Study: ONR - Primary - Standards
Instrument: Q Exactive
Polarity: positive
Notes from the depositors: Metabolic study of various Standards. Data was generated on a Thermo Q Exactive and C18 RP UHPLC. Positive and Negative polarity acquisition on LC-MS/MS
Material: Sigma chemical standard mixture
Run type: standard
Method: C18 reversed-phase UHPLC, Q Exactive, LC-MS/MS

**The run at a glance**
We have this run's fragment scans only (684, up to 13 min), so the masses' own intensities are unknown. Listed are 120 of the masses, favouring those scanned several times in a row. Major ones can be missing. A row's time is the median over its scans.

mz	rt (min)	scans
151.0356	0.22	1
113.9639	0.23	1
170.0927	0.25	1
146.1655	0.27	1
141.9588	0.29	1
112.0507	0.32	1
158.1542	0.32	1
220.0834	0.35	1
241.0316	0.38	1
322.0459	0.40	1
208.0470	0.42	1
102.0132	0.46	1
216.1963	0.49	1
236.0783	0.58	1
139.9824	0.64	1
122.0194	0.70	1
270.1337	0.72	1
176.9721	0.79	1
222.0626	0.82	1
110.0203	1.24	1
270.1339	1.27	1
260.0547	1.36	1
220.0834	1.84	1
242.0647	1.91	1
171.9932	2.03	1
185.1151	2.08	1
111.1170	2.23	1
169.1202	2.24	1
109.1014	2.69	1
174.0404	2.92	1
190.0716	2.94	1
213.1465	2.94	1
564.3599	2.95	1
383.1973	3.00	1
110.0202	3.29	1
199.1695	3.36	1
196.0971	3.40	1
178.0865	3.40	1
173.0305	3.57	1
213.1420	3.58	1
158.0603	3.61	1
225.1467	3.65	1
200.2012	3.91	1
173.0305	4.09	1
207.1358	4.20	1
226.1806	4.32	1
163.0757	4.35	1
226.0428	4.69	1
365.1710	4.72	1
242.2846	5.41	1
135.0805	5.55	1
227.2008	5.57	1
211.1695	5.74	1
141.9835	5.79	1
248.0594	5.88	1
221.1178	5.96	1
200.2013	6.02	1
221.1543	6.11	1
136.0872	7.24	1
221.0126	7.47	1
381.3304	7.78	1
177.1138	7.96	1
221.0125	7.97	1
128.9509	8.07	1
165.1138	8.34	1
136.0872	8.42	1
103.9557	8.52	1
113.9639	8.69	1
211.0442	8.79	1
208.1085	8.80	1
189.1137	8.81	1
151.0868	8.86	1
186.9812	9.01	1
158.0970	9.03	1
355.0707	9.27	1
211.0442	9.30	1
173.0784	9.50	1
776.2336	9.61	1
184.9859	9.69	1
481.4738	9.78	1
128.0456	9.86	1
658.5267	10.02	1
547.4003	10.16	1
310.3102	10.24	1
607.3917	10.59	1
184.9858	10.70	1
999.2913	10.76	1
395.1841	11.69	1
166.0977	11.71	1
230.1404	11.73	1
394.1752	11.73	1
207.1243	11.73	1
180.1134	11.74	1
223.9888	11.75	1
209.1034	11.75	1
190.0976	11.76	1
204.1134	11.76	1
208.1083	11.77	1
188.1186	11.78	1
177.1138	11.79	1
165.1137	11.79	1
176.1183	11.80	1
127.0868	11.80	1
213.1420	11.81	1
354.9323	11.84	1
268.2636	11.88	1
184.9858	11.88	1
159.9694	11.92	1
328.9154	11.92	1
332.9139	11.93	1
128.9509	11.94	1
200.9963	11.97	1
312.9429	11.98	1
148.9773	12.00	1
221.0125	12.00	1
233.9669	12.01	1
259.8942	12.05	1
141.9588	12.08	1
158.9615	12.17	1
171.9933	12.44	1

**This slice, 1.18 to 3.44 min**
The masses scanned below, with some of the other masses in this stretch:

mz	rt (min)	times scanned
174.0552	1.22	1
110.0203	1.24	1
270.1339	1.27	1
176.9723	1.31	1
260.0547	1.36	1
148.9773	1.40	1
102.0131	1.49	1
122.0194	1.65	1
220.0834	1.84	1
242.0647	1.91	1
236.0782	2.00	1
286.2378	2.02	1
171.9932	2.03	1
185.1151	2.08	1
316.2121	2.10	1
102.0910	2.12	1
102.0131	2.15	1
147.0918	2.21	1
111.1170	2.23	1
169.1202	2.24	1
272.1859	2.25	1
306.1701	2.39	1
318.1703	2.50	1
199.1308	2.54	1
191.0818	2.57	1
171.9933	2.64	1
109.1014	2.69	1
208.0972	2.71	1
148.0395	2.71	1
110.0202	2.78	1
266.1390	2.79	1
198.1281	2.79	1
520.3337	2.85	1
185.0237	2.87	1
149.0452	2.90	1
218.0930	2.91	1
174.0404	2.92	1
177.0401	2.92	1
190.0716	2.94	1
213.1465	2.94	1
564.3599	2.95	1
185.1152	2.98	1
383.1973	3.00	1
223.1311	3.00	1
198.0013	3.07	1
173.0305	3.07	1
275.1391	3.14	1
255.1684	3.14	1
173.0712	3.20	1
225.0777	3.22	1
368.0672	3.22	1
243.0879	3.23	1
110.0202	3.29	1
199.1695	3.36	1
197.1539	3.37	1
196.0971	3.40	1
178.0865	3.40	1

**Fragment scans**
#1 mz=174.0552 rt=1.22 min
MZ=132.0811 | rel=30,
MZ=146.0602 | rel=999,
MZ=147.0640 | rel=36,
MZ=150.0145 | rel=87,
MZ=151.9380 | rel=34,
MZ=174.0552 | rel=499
Likely 2-quinolinecarboxylic acid, O=C(O)c1ccc2ccccc2n1 (C10H7NO2, [M+H]+).
Fragment ions:
- 174.0552 C10H8NO2+ (precursor)
- 146.0602 C9H8NO+ loss of CO
Candidates for C10H7NO2 [M+H]+, with the chance of each:
- 2-quinolinecarboxylic acid, O=C(O)c1ccc2ccccc2n1: 0.71
- not listed: 0.29

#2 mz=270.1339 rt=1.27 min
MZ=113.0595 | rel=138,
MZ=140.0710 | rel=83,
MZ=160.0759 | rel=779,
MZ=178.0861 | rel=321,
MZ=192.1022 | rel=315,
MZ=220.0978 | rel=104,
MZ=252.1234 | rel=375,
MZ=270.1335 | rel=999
Ion C13H20NO5+, likely [M+H]+ of C13H19NO5; structure open.
Fragment ions:
- 270.1335 C13H20NO5+ (precursor)
- 252.1234 C13H18NO4+ loss of H2O
- 220.0978 C12H14NO3+
- 192.1022 C11H14NO2+ loss of C2H6O3
- 178.0861 C10H12NO2+ loss of C3H8O3
- 160.0759 C10H10NO+
- 140.0710 C7H10NO2+
- 113.0595 C6H9O2+

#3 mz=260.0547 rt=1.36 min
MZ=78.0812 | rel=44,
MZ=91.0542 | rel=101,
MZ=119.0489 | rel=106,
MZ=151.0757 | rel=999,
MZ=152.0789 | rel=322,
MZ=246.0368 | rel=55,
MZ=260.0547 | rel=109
No confident match or formula.

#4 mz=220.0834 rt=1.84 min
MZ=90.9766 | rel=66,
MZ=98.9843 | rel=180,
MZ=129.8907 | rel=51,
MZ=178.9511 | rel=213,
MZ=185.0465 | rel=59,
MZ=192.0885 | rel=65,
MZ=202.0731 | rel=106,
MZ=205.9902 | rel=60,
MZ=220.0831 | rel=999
Ion formula probably C9H10N5O2+. The call may need more than this one scan.

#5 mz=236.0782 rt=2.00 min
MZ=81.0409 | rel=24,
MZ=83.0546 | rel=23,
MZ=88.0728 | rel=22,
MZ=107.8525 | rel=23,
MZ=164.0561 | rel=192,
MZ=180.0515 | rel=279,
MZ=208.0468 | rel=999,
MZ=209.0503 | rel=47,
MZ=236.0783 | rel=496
Ion C9H10N5O3+, likely [M+H]+ of C9H9N5O3; structure open. Likely class: Pteridines and derivatives.
Fragment ions:
- 236.0783 C9H10N5O3+ (precursor)
- 208.0468 C7H6N5O3+ loss of C2H4
- 180.0515 C6H6N5O2+ loss of C3H4O
- 164.0561 C6H6N5O+ loss of C3H4O2
Candidates for C9H9N5O3 [M+H]+, with the chance of each:
- CCOC(=O)c1cnc2[nH]c(N)nc(=O)c2n1 (in silico): 0.21
- ethyl 2-amino-4-oxo-3H-pteridine-7-carboxylate, CCOC(=O)c1cnc2c(=O)[nH]c(N)nc2n1 (in silico): 0.03
- not listed: 0.76

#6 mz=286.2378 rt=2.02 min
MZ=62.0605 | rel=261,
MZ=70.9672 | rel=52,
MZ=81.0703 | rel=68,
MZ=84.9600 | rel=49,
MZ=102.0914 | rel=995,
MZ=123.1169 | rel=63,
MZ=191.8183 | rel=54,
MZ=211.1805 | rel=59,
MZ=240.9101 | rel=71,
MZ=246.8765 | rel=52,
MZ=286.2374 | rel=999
Ion formula probably C16H32NO3+.
Fragment ions:
- 286.2374 C16H32NO3+ (precursor)
- 123.1169 C9H15+
- 102.0914 C5H12NO+
- 81.0703 C6H9+
- 62.0605 C2H8NO+

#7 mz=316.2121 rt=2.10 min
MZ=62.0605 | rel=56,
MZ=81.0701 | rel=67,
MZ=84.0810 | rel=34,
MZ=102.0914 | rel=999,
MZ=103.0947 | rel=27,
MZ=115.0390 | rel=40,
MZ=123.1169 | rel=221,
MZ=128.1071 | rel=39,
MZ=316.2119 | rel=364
Ion C16H30NO5+, likely [M+H]+ of C16H29NO5; structure open.
Fragment ions:
- 316.2119 C16H30NO5+ (precursor)
- 123.1169 C9H15+
- 115.0390 C5H7O3+
- 102.0914 C5H12NO+
- 81.0701 C6H9+
- 62.0605 C2H8NO+
Candidates for C16H29NO5 [M+H]+, with the chance of each:
- COC(=O)CCC(=O)OCCN1C(C)(C)CC(O)CC1(C)C: 0.11
- CC1(C)CC(OC(=O)CCCC(=O)O)CC(C)(C)N1CCO (in silico): 0.03
- COC(=O)CCC(=O)OC1CC(C)(C)N(CCO)C(C)(C)C1 (in silico): 0.03
- not listed: 0.83

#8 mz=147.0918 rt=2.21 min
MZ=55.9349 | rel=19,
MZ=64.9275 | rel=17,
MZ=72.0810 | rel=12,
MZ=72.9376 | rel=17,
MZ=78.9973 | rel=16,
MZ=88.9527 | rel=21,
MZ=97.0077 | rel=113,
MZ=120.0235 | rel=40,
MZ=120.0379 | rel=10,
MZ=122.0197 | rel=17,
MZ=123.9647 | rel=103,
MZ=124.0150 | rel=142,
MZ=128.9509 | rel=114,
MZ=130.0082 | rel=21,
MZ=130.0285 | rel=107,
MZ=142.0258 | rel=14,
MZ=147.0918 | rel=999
Ion formula probably C9H11N2+. Another ion of the same compound would help confirm this.

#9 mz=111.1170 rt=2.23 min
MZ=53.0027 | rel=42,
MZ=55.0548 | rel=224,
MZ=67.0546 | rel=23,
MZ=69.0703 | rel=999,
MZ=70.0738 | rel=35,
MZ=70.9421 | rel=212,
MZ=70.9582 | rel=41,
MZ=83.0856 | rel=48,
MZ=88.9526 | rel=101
The ion is C8H15+.
Fragment ions:
- 83.0856 C6H11+ loss of C2H4
- 69.0703 C5H9+ loss of C3H6
- 55.0548 C4H7+ loss of C4H8

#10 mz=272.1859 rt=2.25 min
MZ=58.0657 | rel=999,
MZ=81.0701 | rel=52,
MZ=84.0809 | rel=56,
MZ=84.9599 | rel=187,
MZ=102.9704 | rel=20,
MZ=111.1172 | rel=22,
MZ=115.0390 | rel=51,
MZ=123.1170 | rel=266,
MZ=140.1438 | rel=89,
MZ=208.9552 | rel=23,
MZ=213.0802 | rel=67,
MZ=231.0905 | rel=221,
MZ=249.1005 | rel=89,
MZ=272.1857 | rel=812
Ion C14H26NO4+, likely [M+H]+ of C14H25NO4; structure open. Likely class: Fatty Acyls.
Fragment ions:
- 272.1857 C14H26NO4+ (precursor)
- 140.1438 C9H18N+
- 123.1170 C9H15+
- 115.0390 C5H7O3+
- 84.0809 C5H10N+
- 81.0701 C6H9+
- 58.0657 C3H8N+
Candidates for C14H25NO4 [M+H]+, with the chance of each:
- CC1(C)CC(OC(=O)CCCC(=O)O)CC(C)(C)N1: 0.43
- COC(=O)CCC(=O)OC1CC(C)(C)NC(C)(C)C1: 0.24
- CC(CC(=O)OC1CC(C)(C)NC(C)(C)C1)C(=O)O: 0.10
- not listed: 0.23

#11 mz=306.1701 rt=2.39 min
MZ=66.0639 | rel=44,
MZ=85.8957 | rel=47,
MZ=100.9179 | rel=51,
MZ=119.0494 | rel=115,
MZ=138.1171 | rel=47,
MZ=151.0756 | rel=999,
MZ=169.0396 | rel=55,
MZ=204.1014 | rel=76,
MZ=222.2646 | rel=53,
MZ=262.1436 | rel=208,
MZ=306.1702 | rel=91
Ion formula probably C17H24NO4+.
Fragment ions:
- 306.1702 C17H24NO4+ (precursor)
- 262.1436 C15H20NO3+ loss of C2H4O
- 204.1014 C12H14NO2+
- 151.0756 C9H11O2+
- 119.0494 C8H7O+
Candidates for C17H20O4 [M+NH4]+, with the chance of each:
- 4-[(3,4-dimethoxyphenyl)methyl]-1,2-dimethoxybenzene, COc1ccc(Cc2ccc(OC)c(OC)c2)cc1OC: 0.12
- not listed: 0.88

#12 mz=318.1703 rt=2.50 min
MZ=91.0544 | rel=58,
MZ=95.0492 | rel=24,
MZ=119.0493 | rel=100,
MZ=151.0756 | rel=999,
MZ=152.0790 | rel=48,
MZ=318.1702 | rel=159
The ion is C18H24NO4+. Likely class: Phenols.
Fragment ions:
- 318.1702 C18H24NO4+ (precursor)
- 151.0756 C9H11O2+
- 119.0493 C8H7O+
- 91.0544 C7H7+

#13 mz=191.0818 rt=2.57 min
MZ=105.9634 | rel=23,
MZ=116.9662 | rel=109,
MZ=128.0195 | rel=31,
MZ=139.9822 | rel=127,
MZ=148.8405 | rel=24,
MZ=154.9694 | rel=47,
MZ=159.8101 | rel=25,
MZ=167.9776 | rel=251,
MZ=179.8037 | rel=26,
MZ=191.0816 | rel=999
Likely inorganic or metal-containing ion.

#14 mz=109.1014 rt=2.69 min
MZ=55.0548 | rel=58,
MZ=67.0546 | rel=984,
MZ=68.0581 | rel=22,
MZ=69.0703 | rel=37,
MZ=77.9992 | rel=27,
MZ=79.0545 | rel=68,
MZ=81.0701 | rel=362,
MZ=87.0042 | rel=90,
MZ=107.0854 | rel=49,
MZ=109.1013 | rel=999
The ion is C8H13+.
Fragment ions:
- 109.1013 C8H13+ (precursor)
- 81.0701 C6H9+ loss of C2H4
- 79.0545 C6H7+ loss of C2H6
- 67.0546 C5H7+ loss of C3H6
- 55.0548 C4H7+ loss of C4H6

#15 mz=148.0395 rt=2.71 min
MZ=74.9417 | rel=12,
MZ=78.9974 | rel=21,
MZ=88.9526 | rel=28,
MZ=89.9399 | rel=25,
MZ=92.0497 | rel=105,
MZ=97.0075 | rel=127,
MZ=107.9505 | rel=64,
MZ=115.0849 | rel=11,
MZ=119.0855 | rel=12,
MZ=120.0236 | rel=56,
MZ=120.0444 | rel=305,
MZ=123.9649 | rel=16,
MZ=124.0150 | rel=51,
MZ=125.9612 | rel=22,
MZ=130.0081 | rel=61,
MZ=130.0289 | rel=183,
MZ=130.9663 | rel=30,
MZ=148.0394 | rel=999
Ion C8H6NO2+, likely [M+H]+ of C8H5NO2; structure open.
Fragment ions:
- 148.0394 C8H6NO2+ (precursor)
- 120.0444 C7H6NO+ loss of CO
- 92.0497 C6H6N+ loss of C2O2
Candidates for C8H5NO2 [M+H]+, with the chance of each:
- Isatin, O=C1C(O)=Nc2ccccc21: 0.22
- Phthalimide, O=C1N=C(O)c2ccccc21: 0.04
- not listed: 0.74

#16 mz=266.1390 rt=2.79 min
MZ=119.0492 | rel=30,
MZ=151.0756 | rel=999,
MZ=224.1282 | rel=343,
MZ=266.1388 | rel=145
The ion is C14H20NO4+.
Fragment ions:
- 266.1388 C14H20NO4+ (precursor)
- 224.1282 C12H18NO3+ loss of C2H2O
- 151.0756 C9H11O2+

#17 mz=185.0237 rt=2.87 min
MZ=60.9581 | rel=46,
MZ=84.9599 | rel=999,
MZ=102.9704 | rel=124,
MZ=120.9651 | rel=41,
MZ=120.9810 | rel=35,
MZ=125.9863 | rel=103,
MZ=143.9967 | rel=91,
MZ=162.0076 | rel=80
Probably not a sample metabolite as such: calcium adduct ion, CaC5H9N2O3+.

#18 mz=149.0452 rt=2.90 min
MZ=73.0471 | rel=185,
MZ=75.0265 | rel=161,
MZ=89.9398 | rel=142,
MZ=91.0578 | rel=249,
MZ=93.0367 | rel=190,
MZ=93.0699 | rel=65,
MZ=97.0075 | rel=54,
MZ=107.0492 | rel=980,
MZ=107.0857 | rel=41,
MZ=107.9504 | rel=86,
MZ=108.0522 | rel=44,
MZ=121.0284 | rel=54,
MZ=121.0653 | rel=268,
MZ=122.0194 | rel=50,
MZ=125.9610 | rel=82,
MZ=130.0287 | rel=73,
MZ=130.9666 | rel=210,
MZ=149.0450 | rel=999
Unknown.

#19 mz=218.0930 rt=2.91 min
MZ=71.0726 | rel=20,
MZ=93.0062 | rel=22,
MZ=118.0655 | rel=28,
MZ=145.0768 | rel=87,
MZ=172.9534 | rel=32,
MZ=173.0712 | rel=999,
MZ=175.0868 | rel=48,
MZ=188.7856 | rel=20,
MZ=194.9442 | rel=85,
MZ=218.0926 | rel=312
Ion formula probably C11H12N3O2+.
Fragment ions:
- 218.0926 C11H12N3O2+ (precursor)
- 175.0868 C10H11N2O+ loss of HNCO
- 173.0712 C10H9N2O+ loss of CH3NO
- 145.0768 C9H9N2+ loss of C2H3NO2

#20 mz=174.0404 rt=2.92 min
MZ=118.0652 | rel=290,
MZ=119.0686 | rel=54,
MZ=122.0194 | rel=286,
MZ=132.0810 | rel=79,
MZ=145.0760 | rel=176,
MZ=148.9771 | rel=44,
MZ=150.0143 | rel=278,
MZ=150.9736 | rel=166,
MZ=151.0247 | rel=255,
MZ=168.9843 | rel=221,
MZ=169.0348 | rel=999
Unassigned.

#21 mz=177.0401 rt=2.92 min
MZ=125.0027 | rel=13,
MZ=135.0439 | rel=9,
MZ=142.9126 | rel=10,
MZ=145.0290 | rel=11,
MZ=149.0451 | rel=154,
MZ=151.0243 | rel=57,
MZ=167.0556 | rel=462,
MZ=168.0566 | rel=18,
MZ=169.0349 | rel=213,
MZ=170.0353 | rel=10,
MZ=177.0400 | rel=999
Likely siloxane background ion.

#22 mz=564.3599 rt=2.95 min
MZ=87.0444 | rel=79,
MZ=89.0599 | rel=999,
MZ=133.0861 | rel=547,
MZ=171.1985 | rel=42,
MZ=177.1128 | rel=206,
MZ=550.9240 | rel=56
C24H50O13, seen as [M+NH4]+; assigned to dodecaethylene glycol, OCCOCCOCCOCCOCCOCCOCCOCCOCCOCCOCCOCCO. Likely class: Organooxygen compounds.
Fragment ions:
- 177.1128 C8H17O4+ (piece *CCOCCOCCOCCO)
- 133.0861 C6H13O3+ (piece *CCOCCOCCO)
- 89.0599 C4H9O2+ (piece *CCOCCO)
- 87.0444 C4H7O2+
Candidates for C24H50O13 [M+NH4]+, with the chance of each:
- dodecaethylene glycol, OCCOCCOCCOCCOCCOCCOCCOCCOCCOCCOCCOCCO: 0.97
- not listed: 0.03

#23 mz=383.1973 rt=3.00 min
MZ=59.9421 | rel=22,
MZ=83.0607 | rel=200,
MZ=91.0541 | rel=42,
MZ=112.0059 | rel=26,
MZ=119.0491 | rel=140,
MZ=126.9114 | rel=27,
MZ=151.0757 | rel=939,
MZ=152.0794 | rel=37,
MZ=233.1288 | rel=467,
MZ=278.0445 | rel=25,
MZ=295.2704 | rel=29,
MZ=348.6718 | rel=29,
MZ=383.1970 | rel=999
Ion C22H27N2O4+, likely [M+H]+ of C22H26N2O4; structure open.
Fragment ions:
- 383.1970 C22H27N2O4+ (precursor)
- 233.1288 C13H17N2O2+
- 151.0757 C9H11O2+
- 119.0491 C8H7O+
- 91.0541 C7H7+
- 83.0607 C4H7N2+

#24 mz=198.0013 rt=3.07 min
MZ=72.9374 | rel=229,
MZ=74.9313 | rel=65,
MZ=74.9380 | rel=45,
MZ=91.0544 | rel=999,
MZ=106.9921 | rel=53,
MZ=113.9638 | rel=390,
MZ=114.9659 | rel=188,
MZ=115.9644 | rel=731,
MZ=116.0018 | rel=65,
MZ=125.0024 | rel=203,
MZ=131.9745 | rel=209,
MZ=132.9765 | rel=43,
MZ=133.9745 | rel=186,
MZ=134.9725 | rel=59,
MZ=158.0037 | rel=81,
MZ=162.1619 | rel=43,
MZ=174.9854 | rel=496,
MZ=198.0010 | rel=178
Likely inorganic or metal-containing ion.

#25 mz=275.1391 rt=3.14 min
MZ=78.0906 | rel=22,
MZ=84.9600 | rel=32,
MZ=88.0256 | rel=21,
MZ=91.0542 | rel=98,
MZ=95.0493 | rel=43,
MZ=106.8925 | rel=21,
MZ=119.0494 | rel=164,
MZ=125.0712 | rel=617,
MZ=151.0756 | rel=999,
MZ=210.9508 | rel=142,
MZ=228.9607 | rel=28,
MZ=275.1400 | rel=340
Ion C15H19N2O3+, likely [M+H]+ of C15H18N2O3; structure open.
Fragment ions:
- 275.1400 C15H19N2O3+ (precursor)
- 151.0756 C9H11O2+
- 125.0712 C6H9N2O+
- 119.0494 C8H7O+
- 95.0493 C6H7O+
- 91.0542 C7H7+

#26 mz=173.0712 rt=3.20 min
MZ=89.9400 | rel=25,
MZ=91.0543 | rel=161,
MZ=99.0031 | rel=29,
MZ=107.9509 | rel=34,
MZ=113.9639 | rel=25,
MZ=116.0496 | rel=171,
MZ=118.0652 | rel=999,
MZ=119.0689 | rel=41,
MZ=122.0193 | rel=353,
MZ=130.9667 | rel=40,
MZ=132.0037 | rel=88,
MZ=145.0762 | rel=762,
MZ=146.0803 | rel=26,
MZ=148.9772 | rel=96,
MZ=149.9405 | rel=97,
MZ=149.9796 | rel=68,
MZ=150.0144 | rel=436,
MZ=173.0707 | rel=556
Ion C10H9N2O+, likely [M+H]+ of C10H8N2O; structure open.
Fragment ions:
- 173.0707 C10H9N2O+ (precursor)
- 145.0762 C9H9N2+ loss of CO
- 118.0652 C8H8N+ loss of C2HNO
- 116.0496 C8H6N+ loss of C2H3NO
- 91.0543 C7H7+ loss of C3H2N2O

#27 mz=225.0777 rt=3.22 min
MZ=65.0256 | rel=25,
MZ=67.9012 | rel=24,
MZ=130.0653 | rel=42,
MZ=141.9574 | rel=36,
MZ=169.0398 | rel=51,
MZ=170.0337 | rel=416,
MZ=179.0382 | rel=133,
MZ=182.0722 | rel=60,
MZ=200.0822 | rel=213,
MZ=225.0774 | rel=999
The ion is C12H9N4O+. Another ion of the same compound would help confirm this.

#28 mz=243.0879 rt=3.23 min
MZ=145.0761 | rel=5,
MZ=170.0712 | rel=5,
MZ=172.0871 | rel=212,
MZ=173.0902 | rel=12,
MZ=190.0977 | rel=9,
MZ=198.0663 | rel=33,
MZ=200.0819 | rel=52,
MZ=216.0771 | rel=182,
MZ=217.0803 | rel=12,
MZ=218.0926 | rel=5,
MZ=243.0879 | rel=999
C12H10N4O2, seen as [M+H]+. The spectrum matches lumichrome, Cc1cc2nc3[nH]c(=O)[nH]c(=O)c3nc2cc1C (MSI level 2).
Fragment ions:
- 243.0879 C12H11N4O2+ (precursor)
- 216.0771 C11H10N3O2+ loss of HCN
- 200.0819 C11H10N3O+ loss of HNCO
- 198.0663 C11H8N3O+ loss of CH3NO
- 172.0871 C10H10N3+ loss of C2HNO2
- 170.0712 C10H8N3+ loss of C2H3NO2
- 145.0761 C9H9N2+ loss of C3H2N2O2

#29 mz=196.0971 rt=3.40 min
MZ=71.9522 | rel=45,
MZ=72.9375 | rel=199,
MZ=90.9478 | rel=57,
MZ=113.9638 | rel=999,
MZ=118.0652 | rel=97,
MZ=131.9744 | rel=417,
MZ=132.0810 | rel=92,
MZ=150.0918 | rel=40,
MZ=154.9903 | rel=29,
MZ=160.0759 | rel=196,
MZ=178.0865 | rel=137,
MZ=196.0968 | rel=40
The ion is C10H14NO3+. Another ion of the same compound would help confirm this. Much of the strong signal is not assigned to this ion.

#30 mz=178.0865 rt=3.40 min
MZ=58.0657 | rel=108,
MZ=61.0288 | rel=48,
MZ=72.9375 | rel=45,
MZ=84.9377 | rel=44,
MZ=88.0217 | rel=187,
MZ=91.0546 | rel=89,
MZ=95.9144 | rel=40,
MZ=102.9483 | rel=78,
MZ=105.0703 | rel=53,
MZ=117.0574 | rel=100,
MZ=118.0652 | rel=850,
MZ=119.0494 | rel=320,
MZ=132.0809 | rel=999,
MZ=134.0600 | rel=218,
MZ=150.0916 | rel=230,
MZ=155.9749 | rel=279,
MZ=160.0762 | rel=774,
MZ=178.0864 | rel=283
Ion C10H12NO2+, likely [M+H]+ of C10H11NO2; structure open.
Fragment ions:
- 178.0864 C10H12NO2+ (precursor)
- 160.0762 C10H10NO+ loss of H2O
- 150.0916 C9H12NO+ loss of CO
- 134.0600 C8H8NO+ loss of C2H4O
- 132.0809 C9H10N+ loss of CH2O2
- 119.0494 C8H7O+ loss of C2H5NO
- 118.0652 C8H8N+ loss of C2H4O2
- 105.0703 C8H9+ loss of C2H3NO2
- 91.0546 C7H7+ loss of C3H5NO2
- 61.0288 C2H5O2+
- 58.0657 C3H8N+

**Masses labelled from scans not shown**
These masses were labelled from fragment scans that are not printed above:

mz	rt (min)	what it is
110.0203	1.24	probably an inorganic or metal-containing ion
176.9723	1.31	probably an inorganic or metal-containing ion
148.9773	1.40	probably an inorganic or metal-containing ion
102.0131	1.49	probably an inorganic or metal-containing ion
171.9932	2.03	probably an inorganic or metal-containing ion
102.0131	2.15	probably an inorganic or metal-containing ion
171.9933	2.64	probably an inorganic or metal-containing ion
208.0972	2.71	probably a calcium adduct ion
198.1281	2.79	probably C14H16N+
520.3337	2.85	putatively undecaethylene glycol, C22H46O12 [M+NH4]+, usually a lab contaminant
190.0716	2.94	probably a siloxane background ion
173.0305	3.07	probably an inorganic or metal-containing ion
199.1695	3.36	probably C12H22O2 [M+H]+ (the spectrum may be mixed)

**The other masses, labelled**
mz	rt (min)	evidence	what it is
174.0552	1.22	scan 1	likely 2-quinolinecarboxylic acid, C10H7NO2 [M+H]+
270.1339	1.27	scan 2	probably C13H19NO5 [M+H]+
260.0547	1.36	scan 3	unknown
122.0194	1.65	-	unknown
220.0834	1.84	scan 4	tentatively C9H10N5O2+
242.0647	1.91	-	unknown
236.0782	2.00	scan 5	probably C9H9N5O3 [M+H]+
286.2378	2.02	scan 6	tentatively C16H32NO3+
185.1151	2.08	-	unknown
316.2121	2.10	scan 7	probably C16H29NO5 [M+H]+
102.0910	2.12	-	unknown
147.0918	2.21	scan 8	tentatively C9H11N2+
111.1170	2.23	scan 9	C8H15+
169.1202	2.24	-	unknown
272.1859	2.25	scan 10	probably C14H25NO4 [M+H]+
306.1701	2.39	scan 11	tentatively C17H24NO4+
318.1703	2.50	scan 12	C18H24NO4+
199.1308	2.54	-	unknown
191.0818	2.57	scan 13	probably an inorganic or metal-containing ion
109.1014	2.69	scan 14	C8H13+
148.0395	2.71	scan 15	probably C8H5NO2 [M+H]+
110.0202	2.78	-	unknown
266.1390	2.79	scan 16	C14H20NO4+
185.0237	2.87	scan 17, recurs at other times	probably a calcium adduct ion (perhaps background, or a peak's tail)
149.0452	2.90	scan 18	unknown
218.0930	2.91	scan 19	tentatively C11H12N3O2+
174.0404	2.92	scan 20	unknown
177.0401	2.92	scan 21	probably a siloxane background ion
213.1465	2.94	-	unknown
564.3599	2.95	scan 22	dodecaethylene glycol, C24H50O13 [M+NH4]+, usually a lab contaminant
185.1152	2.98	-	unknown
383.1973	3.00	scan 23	probably C22H26N2O4 [M+H]+
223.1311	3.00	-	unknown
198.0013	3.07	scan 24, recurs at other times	probably an inorganic or metal-containing ion (perhaps background, or a peak's tail)
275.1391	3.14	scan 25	probably C15H18N2O3 [M+H]+
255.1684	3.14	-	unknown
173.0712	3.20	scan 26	probably C10H8N2O [M+H]+
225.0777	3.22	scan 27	probably C12H9N4O+
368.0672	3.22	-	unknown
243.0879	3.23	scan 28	putatively lumichrome, C12H10N4O2 [M+H]+
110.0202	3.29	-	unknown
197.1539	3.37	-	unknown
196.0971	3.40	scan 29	probably C10H14NO3+ (the spectrum may be mixed)
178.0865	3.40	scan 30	probably C10H11NO2 [M+H]+